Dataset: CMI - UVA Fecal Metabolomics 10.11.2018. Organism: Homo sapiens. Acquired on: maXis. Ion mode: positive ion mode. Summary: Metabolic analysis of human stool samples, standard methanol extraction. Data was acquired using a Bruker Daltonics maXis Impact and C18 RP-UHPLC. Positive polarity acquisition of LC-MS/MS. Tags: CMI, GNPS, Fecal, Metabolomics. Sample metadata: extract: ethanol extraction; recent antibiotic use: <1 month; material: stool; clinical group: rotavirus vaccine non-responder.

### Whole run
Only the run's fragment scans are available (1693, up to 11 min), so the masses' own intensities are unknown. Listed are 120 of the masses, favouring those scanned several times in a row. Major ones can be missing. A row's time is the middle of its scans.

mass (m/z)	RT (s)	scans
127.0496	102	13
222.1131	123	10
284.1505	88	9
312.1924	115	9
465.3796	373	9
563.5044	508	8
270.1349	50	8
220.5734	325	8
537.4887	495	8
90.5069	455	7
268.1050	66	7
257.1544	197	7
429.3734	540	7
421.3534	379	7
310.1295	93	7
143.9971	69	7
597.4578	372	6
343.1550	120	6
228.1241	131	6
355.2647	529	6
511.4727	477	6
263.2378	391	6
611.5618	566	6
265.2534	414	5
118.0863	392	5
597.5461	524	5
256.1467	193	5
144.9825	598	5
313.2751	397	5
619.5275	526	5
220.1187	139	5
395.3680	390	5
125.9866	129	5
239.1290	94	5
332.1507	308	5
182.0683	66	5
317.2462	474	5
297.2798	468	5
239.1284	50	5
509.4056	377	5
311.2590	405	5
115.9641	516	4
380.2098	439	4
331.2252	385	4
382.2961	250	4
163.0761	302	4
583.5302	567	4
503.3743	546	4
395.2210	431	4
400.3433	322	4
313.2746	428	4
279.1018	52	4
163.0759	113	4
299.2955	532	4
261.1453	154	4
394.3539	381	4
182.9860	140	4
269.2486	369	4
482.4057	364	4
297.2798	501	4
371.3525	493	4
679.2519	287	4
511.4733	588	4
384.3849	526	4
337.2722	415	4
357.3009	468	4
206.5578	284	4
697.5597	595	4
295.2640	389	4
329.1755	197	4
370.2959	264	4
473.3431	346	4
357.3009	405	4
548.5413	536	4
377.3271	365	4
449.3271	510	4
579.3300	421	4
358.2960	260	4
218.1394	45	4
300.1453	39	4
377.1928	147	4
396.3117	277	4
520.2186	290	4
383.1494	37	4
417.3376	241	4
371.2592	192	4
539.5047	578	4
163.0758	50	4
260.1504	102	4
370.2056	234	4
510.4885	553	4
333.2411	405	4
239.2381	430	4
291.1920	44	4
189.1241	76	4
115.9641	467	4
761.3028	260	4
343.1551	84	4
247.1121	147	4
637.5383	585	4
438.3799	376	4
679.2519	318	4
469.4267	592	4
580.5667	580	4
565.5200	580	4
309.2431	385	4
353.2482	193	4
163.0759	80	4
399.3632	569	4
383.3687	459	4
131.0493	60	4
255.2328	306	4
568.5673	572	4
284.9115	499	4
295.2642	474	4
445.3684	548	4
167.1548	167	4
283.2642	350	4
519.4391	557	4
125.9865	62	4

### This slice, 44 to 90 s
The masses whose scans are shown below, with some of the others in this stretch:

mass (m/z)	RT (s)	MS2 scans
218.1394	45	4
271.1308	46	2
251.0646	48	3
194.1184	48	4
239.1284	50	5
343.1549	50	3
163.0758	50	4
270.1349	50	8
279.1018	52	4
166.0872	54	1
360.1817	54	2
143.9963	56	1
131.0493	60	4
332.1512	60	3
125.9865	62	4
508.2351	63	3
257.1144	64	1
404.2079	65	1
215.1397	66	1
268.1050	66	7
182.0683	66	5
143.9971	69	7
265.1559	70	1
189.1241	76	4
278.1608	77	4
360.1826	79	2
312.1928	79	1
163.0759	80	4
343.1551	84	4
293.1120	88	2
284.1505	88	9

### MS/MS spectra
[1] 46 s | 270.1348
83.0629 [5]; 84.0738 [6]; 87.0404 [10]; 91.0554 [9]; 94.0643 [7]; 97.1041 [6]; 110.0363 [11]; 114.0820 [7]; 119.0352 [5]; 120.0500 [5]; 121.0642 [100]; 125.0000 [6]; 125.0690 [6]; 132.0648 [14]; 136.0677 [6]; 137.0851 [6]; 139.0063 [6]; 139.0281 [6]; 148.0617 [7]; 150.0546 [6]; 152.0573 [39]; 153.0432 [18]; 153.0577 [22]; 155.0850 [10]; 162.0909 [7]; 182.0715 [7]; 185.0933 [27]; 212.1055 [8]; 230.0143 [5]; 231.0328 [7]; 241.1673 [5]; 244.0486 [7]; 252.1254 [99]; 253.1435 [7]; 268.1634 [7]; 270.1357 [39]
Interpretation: Likely formula C13H19NO5 ([M+H]+, ion C13H20NO5+). A better scan would help confirm this.
Annotated peaks:
  94.0643 C6H8N+
  110.0363 C6H6O2+•
  121.0642 C8H9O+
  132.0648 C5H10NO3+
  148.0617 C5H10NO4+
  150.0546 C8H8NO2+
  153.0432 C7H7NO3+•
  153.0577 C11H7N+•
  155.0850 C12H11+
  162.0909 C10H12NO+
  270.1357 C13H20NO5+ precursor

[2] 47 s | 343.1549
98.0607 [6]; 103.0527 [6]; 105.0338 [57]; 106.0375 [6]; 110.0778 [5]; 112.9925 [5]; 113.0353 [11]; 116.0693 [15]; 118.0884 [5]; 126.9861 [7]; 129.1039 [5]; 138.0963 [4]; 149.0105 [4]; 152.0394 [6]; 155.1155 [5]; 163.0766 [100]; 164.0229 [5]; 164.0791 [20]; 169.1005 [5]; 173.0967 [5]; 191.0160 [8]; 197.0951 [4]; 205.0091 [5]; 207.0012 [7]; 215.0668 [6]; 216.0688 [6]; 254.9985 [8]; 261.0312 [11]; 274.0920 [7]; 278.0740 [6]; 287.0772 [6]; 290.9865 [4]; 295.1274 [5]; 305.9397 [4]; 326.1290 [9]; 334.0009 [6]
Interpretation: Likely Di(propylene glycol) dibenzoate, CC(COCC(C)OC(=O)c1ccccc1)OC(=O)c1ccccc1 or a close isomer (C20H22O5, [M+H]+).
Annotated peaks:
  105.0338 C7H5O+
  163.0766 C10H11O2+
  169.1005 C13H13+
  173.0967 C12H13O+
Ranked candidates for C20H22O5 [M+H]+:
  Di(propylene glycol) dibenzoate, CC(COCC(C)OC(=O)c1ccccc1)OC(=O)c1ccccc1, p=45%
  2-(2-benzoyloxypropoxy)propyl benzoate, CC(COC(=O)c1ccccc1)OCC(C)OC(=O)c1ccccc1, p=20%
  3-(3-benzoyloxypropoxy)propyl benzoate, O=C(OCCCOCCCOC(=O)c1ccccc1)c1ccccc1, p=10%
  something else, p=25%

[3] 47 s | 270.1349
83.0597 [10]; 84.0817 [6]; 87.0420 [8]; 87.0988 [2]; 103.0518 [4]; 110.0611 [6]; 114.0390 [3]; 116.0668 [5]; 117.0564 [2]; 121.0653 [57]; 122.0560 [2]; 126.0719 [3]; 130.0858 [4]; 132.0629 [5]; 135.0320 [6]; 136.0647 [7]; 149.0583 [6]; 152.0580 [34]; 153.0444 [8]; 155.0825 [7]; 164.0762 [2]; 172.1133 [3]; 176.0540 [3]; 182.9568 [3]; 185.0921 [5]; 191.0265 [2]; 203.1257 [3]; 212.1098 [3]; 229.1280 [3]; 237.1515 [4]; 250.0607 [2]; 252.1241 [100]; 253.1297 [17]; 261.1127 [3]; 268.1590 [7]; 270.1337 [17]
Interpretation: Likely formula C13H19NO5 ([M+H]+, ion C13H20NO5+). A better scan would help confirm this.
Annotated peaks:
  84.0817 C5H10N+
  110.0611 C6H8NO+
  121.0653 C8H9O+
  130.0858 C6H12NO2+
  252.1241 C13H18NO4+
  270.1337 C13H20NO5+ precursor

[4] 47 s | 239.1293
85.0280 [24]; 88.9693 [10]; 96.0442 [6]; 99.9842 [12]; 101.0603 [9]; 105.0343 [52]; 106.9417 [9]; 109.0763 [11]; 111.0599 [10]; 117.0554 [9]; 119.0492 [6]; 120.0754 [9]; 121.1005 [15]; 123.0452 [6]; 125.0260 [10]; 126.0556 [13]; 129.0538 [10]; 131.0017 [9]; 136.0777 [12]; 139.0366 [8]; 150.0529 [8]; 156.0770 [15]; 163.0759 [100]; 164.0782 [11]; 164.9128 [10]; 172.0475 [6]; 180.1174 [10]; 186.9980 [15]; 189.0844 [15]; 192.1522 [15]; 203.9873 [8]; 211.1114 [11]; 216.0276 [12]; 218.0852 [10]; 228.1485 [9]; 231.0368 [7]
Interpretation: Composition C13H19O4+; not identified further. A better scan would help confirm this.

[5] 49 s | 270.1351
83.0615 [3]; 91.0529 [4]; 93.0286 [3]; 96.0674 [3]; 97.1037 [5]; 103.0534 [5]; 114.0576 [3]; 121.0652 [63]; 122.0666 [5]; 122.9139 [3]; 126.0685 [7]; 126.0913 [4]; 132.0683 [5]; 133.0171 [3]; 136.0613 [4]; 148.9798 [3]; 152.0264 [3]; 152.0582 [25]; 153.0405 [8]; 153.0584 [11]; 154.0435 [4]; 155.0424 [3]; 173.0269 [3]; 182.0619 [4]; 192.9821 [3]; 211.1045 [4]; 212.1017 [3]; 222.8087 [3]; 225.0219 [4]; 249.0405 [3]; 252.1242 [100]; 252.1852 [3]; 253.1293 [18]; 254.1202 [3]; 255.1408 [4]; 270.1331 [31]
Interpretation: Likely formula C13H19NO5 ([M+H]+, ion C13H20NO5+). A better scan would help confirm this.
Annotated peaks:
  103.0534 C8H7+
  121.0652 C8H9O+
  153.0584 C11H7N+•
  252.1242 C13H18NO4+
  270.1331 C13H20NO5+ precursor

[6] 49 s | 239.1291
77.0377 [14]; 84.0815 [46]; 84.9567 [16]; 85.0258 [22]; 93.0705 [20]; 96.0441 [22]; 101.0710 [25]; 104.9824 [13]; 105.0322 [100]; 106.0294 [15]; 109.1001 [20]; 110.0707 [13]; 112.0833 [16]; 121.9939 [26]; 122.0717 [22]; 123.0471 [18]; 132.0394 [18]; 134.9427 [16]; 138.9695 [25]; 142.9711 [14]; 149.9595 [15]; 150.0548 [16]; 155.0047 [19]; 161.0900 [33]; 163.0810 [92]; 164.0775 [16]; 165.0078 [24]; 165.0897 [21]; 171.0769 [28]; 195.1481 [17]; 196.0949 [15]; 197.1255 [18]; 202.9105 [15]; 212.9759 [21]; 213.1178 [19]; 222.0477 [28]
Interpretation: Mass differences fit C6H10O4 to 93.0705. By mass alone: 93.0705 C7H9+, 84.0815 C5H10N+.

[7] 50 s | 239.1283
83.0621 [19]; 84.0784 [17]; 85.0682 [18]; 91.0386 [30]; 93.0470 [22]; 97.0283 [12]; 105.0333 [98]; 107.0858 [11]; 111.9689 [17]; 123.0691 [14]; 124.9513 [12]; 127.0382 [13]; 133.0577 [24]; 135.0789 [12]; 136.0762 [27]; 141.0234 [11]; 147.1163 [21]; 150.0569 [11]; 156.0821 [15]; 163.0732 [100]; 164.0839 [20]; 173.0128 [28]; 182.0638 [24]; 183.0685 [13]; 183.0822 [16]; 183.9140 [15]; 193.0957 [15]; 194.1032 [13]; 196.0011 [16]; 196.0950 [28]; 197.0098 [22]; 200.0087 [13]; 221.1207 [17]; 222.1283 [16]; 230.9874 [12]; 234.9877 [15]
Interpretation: Tentative composition C13H19O4+. Much of the strong signal is not assigned to this ion.

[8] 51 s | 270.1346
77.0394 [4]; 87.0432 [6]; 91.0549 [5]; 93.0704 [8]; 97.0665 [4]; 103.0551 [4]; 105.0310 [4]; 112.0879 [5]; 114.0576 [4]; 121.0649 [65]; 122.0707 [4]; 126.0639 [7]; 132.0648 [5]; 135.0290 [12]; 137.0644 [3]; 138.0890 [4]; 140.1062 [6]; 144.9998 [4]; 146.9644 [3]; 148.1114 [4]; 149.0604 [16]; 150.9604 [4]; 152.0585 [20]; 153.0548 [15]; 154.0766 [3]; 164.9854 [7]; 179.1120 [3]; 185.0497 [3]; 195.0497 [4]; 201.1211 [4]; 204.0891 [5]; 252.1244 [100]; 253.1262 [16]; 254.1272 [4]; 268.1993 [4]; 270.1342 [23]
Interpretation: Composition C13H20NO5+; not identified further. A better scan would help confirm this.
Annotated peaks:
  91.0549 C7H7+
  93.0704 C7H9+
  103.0551 C8H7+
  121.0649 C8H9O+
  132.0648 C5H10NO3+
  135.0290 C4H7O5+
  149.0604 C9H9O2+
  153.0548 C8H9O3+
  252.1244 C13H18NO4+
  270.1342 C13H20NO5+ precursor

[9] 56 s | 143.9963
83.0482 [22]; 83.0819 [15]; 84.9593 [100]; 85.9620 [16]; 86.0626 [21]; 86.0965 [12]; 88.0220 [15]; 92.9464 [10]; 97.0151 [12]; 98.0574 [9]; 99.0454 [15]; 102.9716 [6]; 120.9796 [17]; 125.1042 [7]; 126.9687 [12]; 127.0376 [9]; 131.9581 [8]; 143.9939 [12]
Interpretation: Mass differences fit NH3 to 126.9687.

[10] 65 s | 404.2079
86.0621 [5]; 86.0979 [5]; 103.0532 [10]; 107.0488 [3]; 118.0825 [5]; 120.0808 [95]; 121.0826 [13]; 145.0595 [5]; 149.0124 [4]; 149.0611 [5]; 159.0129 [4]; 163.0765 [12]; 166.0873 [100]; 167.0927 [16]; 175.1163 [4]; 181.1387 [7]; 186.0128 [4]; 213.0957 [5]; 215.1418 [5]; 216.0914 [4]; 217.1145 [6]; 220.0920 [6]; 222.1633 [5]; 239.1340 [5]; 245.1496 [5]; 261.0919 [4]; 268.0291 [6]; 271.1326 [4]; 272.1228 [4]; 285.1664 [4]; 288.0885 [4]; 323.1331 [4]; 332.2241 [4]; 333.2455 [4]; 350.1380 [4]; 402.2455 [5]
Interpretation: Likely formula C22H29NO6 ([M+H]+, ion C22H30NO6+). Class: Carboxylic acids and derivatives.
Annotated peaks:
  120.0808 C8H10N+
  163.0765 C10H11O2+
  166.0873 C9H12NO2+
  271.1326 C17H19O3+
  332.2241 C20H30NO3+

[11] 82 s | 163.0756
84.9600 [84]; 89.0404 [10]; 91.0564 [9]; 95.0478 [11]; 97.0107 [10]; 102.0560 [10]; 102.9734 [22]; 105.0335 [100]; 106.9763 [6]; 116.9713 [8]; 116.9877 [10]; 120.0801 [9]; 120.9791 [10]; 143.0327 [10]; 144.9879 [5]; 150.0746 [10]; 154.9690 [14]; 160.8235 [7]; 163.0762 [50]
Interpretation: Composition C10H11O2+; not identified further.

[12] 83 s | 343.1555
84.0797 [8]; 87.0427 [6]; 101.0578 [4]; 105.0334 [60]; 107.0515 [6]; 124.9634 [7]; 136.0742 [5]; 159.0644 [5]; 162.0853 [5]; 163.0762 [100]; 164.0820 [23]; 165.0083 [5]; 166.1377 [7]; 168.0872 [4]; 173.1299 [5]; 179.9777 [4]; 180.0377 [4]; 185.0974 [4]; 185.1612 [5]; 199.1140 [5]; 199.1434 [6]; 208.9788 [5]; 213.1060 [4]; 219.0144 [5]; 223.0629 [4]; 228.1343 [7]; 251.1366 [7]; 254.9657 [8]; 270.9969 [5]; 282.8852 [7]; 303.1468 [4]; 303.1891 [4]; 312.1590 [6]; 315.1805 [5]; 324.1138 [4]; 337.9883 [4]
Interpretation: Likely Di(propylene glycol) dibenzoate, CC(COCC(C)OC(=O)c1ccccc1)OC(=O)c1ccccc1 or a close isomer (C20H22O5, [M+H]+). Class: Benzene and substituted derivatives.
Annotated peaks:
  105.0334 C7H5O+
  163.0762 C10H11O2+
  185.0974 C13H13O+
Ranked candidates for C20H22O5 [M+H]+:
  Di(propylene glycol) dibenzoate, CC(COCC(C)OC(=O)c1ccccc1)OC(=O)c1ccccc1, p=45%
  2-(2-benzoyloxypropoxy)propyl benzoate, CC(COC(=O)c1ccccc1)OCC(C)OC(=O)c1ccccc1, p=19%
  3-(3-benzoyloxypropoxy)propyl benzoate, O=C(OCCCOCCCOC(=O)c1ccccc1)c1ccccc1, p=7%
  something else, p=29%

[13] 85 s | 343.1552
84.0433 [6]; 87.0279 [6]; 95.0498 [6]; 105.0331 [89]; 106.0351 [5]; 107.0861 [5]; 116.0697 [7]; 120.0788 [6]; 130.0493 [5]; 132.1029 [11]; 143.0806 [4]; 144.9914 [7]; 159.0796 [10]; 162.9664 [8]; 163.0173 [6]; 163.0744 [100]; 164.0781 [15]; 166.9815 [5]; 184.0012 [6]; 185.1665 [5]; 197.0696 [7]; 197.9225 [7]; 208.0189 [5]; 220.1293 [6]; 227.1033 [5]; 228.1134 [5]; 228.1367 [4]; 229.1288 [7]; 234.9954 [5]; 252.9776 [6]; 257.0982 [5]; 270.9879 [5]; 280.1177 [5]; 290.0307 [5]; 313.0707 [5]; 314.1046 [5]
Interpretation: Composition C20H23O5+; not identified further.

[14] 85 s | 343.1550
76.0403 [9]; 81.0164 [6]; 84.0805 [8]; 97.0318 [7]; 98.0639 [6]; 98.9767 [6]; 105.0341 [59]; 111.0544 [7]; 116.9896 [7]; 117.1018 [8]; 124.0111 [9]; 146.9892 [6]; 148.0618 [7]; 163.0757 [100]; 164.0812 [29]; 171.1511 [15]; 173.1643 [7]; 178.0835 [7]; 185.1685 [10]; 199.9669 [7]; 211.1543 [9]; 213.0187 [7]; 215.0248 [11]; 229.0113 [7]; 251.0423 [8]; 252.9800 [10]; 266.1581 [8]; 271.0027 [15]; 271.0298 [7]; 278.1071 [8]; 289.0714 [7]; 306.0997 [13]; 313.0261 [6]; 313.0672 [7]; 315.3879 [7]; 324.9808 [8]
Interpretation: Likely Di(propylene glycol) dibenzoate, CC(COCC(C)OC(=O)c1ccccc1)OC(=O)c1ccccc1 or a close isomer (C20H22O5, [M+H]+).
Annotated peaks:
  105.0341 C7H5O+
  163.0757 C10H11O2+
Ranked candidates for C20H22O5 [M+H]+:
  Di(propylene glycol) dibenzoate, CC(COCC(C)OC(=O)c1ccccc1)OC(=O)c1ccccc1, p=44%
  2-(2-benzoyloxypropoxy)propyl benzoate, CC(COC(=O)c1ccccc1)OCC(C)OC(=O)c1ccccc1, p=21%
  3-(3-benzoyloxypropoxy)propyl benzoate, O=C(OCCCOCCCOC(=O)c1ccccc1)c1ccccc1, p=11%
  3-(2-benzoyloxypropoxy)propyl benzoate, CC(COCCCOC(=O)c1ccccc1)OC(=O)c1ccccc1, p=3%
  something else, p=21%

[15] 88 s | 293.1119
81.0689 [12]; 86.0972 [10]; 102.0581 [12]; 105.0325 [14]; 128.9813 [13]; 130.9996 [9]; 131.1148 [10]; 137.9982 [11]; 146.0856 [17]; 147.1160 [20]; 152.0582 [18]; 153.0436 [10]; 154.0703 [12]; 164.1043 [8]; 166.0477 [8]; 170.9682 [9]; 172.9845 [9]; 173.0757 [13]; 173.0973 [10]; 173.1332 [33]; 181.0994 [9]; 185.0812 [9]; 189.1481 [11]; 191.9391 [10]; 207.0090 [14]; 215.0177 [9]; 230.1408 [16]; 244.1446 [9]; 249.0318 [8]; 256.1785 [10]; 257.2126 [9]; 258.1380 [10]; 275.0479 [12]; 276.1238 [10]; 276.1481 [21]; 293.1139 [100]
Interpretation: By mass alone: 86.0972 C5H12N+.

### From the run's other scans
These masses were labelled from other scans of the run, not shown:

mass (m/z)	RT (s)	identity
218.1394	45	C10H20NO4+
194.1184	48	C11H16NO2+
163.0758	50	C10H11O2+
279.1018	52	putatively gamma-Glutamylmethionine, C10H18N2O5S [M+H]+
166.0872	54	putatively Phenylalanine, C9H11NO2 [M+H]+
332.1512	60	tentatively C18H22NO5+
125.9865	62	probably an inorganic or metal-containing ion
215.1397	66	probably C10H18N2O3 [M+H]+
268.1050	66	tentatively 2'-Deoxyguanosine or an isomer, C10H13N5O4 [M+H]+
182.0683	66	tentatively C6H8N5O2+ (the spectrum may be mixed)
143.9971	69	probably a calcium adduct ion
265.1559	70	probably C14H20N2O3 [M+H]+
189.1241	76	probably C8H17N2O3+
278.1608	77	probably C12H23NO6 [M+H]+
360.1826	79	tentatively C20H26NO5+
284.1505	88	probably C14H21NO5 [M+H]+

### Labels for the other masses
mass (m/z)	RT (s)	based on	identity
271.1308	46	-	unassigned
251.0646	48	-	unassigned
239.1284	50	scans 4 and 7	probably C13H19O4+
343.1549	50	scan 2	likely Di(propylene glycol) dibenzoate or an isomer, C20H22O5 [M+H]+, usually a lab contaminant
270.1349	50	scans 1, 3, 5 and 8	probably C13H19NO5 [M+H]+
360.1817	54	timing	probably [M+NH4]+ of the molecule that gives 343.1549 (likely Di(propylene glycol) dibenzoate or an isomer), usually a lab contaminant
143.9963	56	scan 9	unassigned
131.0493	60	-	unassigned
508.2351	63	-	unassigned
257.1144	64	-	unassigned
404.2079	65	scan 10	probably C22H29NO6 [M+H]+
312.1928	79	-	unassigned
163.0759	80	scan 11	probably C10H11O2+
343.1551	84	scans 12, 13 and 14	likely Di(propylene glycol) dibenzoate or an isomer, C20H22O5 [M+H]+, usually a lab contaminant
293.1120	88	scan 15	unassigned

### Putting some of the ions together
- At 50 s, 2 masses probably come from one molecule, likely Di(propylene glycol) dibenzoate or an isomer (C20H22O5), usually a lab contaminant: 343.1549 [M+H]+ and 360.1817 [M+NH4]+.